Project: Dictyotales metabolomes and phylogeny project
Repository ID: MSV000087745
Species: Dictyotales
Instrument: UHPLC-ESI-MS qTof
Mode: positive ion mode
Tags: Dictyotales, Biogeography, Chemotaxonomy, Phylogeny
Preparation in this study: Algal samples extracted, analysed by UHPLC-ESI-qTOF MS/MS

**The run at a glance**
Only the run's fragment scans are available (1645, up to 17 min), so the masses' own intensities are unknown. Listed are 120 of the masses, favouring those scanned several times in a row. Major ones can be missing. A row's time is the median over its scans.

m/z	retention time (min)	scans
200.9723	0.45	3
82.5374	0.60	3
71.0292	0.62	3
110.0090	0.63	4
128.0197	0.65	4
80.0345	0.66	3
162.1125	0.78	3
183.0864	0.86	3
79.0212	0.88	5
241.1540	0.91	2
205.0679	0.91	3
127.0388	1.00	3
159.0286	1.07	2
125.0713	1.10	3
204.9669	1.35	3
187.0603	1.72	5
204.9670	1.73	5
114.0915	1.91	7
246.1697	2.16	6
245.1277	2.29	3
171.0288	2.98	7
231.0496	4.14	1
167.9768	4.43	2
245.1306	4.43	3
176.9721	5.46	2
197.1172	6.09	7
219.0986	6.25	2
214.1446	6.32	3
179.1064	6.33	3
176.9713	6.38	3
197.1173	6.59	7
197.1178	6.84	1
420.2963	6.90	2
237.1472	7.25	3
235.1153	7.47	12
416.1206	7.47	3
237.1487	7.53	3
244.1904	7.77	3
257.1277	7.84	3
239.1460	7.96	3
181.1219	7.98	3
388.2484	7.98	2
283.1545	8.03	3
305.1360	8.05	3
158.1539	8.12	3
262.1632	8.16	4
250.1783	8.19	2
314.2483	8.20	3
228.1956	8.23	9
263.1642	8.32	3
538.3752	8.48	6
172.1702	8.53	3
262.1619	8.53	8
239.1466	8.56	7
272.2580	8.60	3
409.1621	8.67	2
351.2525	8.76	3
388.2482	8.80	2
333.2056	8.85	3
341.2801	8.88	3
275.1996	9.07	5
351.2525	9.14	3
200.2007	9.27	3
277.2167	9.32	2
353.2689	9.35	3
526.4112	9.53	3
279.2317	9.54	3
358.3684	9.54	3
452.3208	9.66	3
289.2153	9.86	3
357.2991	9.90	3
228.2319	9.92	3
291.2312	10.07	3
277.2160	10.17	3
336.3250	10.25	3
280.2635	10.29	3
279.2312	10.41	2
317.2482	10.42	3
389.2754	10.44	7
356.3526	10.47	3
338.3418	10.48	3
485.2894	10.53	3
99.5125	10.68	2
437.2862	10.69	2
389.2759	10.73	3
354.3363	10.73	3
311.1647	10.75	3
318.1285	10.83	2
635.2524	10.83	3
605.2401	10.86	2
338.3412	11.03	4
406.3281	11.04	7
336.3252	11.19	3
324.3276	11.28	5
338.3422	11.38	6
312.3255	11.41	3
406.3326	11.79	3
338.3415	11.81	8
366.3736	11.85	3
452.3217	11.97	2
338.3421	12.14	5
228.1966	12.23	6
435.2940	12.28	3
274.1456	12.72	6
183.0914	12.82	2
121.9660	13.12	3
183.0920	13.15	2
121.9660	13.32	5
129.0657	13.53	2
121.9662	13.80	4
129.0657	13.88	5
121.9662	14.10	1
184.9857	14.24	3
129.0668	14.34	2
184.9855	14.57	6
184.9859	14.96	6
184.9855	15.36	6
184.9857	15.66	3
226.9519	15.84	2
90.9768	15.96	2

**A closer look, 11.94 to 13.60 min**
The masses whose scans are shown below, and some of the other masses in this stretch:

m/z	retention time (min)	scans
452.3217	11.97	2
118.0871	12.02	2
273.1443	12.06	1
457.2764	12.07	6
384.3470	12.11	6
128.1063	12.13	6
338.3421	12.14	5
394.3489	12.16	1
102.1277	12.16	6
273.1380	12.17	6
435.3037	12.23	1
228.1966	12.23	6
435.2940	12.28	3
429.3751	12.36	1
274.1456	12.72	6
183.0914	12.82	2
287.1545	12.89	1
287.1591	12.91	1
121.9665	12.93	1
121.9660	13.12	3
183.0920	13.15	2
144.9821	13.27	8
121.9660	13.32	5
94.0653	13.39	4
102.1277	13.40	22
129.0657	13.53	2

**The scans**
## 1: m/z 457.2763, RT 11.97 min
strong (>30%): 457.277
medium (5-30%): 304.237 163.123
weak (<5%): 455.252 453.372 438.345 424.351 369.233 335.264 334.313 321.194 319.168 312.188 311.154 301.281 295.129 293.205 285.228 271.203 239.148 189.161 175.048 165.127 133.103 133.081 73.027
Best ion formula, uncertain: C22H42NaO8+. Another ion of the same compound would help confirm this.

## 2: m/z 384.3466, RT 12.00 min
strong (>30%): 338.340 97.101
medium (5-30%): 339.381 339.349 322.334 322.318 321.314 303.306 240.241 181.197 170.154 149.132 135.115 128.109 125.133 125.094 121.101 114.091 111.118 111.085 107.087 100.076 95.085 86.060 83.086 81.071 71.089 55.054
Composition C23H46NO3+; not identified further. A better scan would help confirm this.
Peaks: 338.340 = C22H44NO+ (loss of CH2O2) | 321.314 = C22H41O+ (loss of CH5NO2) | 303.306 = C22H39+ | 170.154 = C10H20NO+ | 149.132 = C11H17+ | 125.133 = C9H17+ | 121.101 = C9H13+ | 114.091 = C6H12NO+ | 100.076 = C5H10NO+ | 97.101 = C7H13+ | 95.085 = C7H11+ | 86.060 = C4H8NO+ | 83.086 = C6H11+ | 55.054 = C4H7+

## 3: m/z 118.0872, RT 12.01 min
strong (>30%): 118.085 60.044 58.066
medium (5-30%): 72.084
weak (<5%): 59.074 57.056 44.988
Neutral losses: C2H4O2 to 58.066. By mass alone: 60.044 C2H6NO+, 58.066 C3H8N+. Formula: undetermined. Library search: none.

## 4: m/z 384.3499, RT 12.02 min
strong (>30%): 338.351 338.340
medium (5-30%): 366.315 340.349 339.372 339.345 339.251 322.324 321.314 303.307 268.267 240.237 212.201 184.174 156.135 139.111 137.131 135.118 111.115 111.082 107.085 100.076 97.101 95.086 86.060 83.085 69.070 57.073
By mass alone: 97.101 C7H13+, 95.086 C7H11+, 86.060 C4H8NO+, 83.085 C6H11+, 69.070 C5H9+. Formula: undetermined. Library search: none.

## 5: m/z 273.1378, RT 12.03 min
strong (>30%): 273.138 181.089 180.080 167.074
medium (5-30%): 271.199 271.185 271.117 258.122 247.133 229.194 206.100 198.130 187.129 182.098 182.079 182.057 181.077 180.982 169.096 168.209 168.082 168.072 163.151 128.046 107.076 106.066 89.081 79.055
Best ion formula, uncertain: C19H17N2+.

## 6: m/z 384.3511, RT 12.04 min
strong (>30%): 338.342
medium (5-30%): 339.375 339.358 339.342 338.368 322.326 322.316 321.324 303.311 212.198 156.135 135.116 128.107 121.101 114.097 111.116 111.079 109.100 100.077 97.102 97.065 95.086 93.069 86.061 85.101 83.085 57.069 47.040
By mass alone: 135.116 C10H15+, 128.107 C7H14NO+, 121.101 C9H13+, 109.100 C8H13+, 97.102 C7H13+, 95.086 C7H11+, 93.069 C7H9+, 85.101 C6H13+, 83.085 C6H11+. Formula: undetermined. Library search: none.

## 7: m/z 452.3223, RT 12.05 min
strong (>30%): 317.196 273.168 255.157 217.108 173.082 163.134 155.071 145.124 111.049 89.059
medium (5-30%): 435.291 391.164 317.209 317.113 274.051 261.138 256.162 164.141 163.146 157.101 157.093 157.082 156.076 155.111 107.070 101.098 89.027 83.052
Best ion formula, uncertain: C22H46NO8+. A better scan would help confirm this. Much of the strong signal is not assigned to this ion.

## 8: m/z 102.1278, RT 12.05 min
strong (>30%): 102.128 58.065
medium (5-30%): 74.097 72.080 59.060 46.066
[M+H]+ of C6H15N, probably Triethylamine, CCN(CC)CC. Class: Organonitrogen compounds.
Chance of each structure for C6H15N [M+H]+: Triethylamine, CCN(CC)CC (0.82) | not listed (0.18)
Peaks: 102.128 = precursor | 74.097 = C4H12N+ (loss of C2H4) | 72.080 = C4H10N+ (loss of C2H6) | 58.065 = C3H8N+ (loss of C3H8) | 46.066 = C2H8N+ (loss of C4H8)

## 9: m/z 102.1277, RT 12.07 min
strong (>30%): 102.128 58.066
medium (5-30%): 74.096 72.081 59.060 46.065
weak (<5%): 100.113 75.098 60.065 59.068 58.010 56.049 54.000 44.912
[M+H]+ of C6H15N, probably Triethylamine, CCN(CC)CC.
Chance of each structure for C6H15N [M+H]+: Triethylamine, CCN(CC)CC (0.81) | not listed (0.19)
Peaks: 102.128 = precursor | 74.096 = C4H12N+ (loss of C2H4) | 72.081 = C4H10N+ (loss of C2H6) | 58.066 = C3H8N+ (loss of C3H8) | 46.065 = C2H8N+ (loss of C4H8)

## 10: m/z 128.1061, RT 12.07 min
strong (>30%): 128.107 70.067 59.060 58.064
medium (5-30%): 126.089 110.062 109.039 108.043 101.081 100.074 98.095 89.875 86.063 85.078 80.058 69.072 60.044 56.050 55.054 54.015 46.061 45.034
Composition C7H14NO+; not identified further. A better scan would help confirm this.

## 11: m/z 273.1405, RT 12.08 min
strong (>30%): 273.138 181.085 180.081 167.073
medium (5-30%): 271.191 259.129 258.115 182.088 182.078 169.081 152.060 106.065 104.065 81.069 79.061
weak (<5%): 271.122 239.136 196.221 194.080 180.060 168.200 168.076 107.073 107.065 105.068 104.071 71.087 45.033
By mass alone: 106.065 C7H8N+, 81.069 C6H9+. Formula: undetermined. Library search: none.

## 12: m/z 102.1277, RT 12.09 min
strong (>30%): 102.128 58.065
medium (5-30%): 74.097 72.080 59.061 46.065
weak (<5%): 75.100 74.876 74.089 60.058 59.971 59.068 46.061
[M+H]+ of C6H15N; best candidate, uncertain: Triethylamine, CCN(CC)CC. The call may need more than this one scan.
Chance of each structure for C6H15N [M+H]+: Triethylamine, CCN(CC)CC (0.57) | not listed (0.43)
Peaks: 102.128 = precursor | 74.097 = C4H12N+ (loss of C2H4) | 72.080 = C4H10N+ (loss of C2H6) | 58.065 = C3H8N+ (loss of C3H8) | 46.065 = C2H8N+ (loss of C4H8)

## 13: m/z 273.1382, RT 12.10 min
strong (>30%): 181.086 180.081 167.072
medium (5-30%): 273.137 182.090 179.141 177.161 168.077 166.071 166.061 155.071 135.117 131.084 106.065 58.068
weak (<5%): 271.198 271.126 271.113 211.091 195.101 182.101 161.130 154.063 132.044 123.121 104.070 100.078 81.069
Best ion formula, uncertain: C19H17N2+. A better scan would help confirm this.
Peaks: 273.137 = precursor | 180.081 = C13H10N+ (loss of C6H7N) | 167.072 = C12H9N+• | 106.065 = C7H8N+

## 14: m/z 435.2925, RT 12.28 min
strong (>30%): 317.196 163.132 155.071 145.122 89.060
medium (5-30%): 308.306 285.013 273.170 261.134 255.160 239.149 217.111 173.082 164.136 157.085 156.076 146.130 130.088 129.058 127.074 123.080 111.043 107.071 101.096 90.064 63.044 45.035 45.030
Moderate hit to Bis[2-(2-butoxyethoxy)ethyl] hexandioate, CCCCOCCOCCOC(=O)CCCCC(=O)OCCOCCOCCCC; C22H42O8 as [M+H]+. The formula is firmer than the structure.
Peaks: 317.196 = C16H29O6+ | 273.170 = C14H25O5+ | 261.134 = C12H21O6+ | 173.082 = C8H13O4+ | 163.132 = C8H19O3+ | 157.085 = C8H13O3+ | 155.071 = C8H11O3+ | 145.122 = C8H17O2+ | 107.071 = C4H11O3+ | 101.096 = C6H13O+ | 89.060 = C4H9O2+

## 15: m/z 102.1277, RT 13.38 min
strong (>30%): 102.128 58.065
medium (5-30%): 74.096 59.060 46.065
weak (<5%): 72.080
[M+H]+ of C6H15N, probably Triethylamine, CCN(CC)CC.
Chance of each structure for C6H15N [M+H]+: Triethylamine, CCN(CC)CC (0.82) | not listed (0.18)
Peaks: 102.128 = precursor | 74.096 = C4H12N+ (loss of C2H4) | 72.080 = C4H10N+ (loss of C2H6) | 58.065 = C3H8N+ (loss of C3H8) | 46.065 = C2H8N+ (loss of C4H8)

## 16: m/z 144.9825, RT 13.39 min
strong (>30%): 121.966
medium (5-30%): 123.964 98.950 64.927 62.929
Likely inorganic or metal-containing ion.

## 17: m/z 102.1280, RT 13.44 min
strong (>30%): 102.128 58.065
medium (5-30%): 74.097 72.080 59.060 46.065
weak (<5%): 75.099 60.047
[M+H]+ of C6H15N, probably Triethylamine, CCN(CC)CC.
Chance of each structure for C6H15N [M+H]+: Triethylamine, CCN(CC)CC (0.82) | not listed (0.18)
Peaks: 102.128 = precursor | 74.097 = C4H12N+ (loss of C2H4) | 72.080 = C4H10N+ (loss of C2H6) | 58.065 = C3H8N+ (loss of C3H8) | 46.065 = C2H8N+ (loss of C4H8)

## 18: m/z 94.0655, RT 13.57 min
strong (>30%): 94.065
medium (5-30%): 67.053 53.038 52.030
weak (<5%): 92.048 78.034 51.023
Composition C6H8N+; not identified further.
Peaks: 94.065 = precursor | 78.034 = C5H4N+ (loss of CH4) | 53.038 = C4H5+ (loss of C2H3N) | 51.023 = C4H3+ (loss of C2H5N)

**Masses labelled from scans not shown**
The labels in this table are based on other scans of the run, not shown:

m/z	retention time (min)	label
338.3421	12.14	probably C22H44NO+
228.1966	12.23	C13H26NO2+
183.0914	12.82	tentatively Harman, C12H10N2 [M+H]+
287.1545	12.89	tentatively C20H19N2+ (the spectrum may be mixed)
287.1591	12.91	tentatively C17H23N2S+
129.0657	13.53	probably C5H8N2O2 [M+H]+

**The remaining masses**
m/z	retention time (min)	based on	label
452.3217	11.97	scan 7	tentatively C22H46NO8+ (the spectrum may be mixed)
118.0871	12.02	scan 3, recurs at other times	unlabelled (perhaps background, or a peak's tail)
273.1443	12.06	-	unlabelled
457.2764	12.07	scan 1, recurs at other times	tentatively C22H42NaO8+ (perhaps background, or a peak's tail)
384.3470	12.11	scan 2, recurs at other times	probably C23H46NO3+ (perhaps background, or a peak's tail)
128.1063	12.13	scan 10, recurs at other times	probably C7H14NO+ (perhaps background, or a peak's tail)
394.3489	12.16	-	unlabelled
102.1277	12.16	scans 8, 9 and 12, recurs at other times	likely Triethylamine, C6H15N [M+H]+, usually a lab contaminant (perhaps background, or a peak's tail)
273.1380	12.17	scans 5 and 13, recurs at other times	tentatively C19H17N2+ (perhaps background, or a peak's tail)
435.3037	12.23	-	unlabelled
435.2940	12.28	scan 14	tentatively Bis[2-(2-butoxyethoxy)ethyl] hexandioate or an isomer, C22H42O8 [M+H]+, usually a lab contaminant
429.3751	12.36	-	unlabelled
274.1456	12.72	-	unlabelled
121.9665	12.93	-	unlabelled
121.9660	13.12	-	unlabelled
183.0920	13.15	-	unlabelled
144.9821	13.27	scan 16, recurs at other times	probably an inorganic or metal-containing ion (perhaps background, or a peak's tail)
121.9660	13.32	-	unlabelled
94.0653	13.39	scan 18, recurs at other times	C6H8N+ (perhaps background, or a peak's tail)
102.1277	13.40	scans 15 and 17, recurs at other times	likely Triethylamine, C6H15N [M+H]+, usually a lab contaminant (perhaps background, or a peak's tail)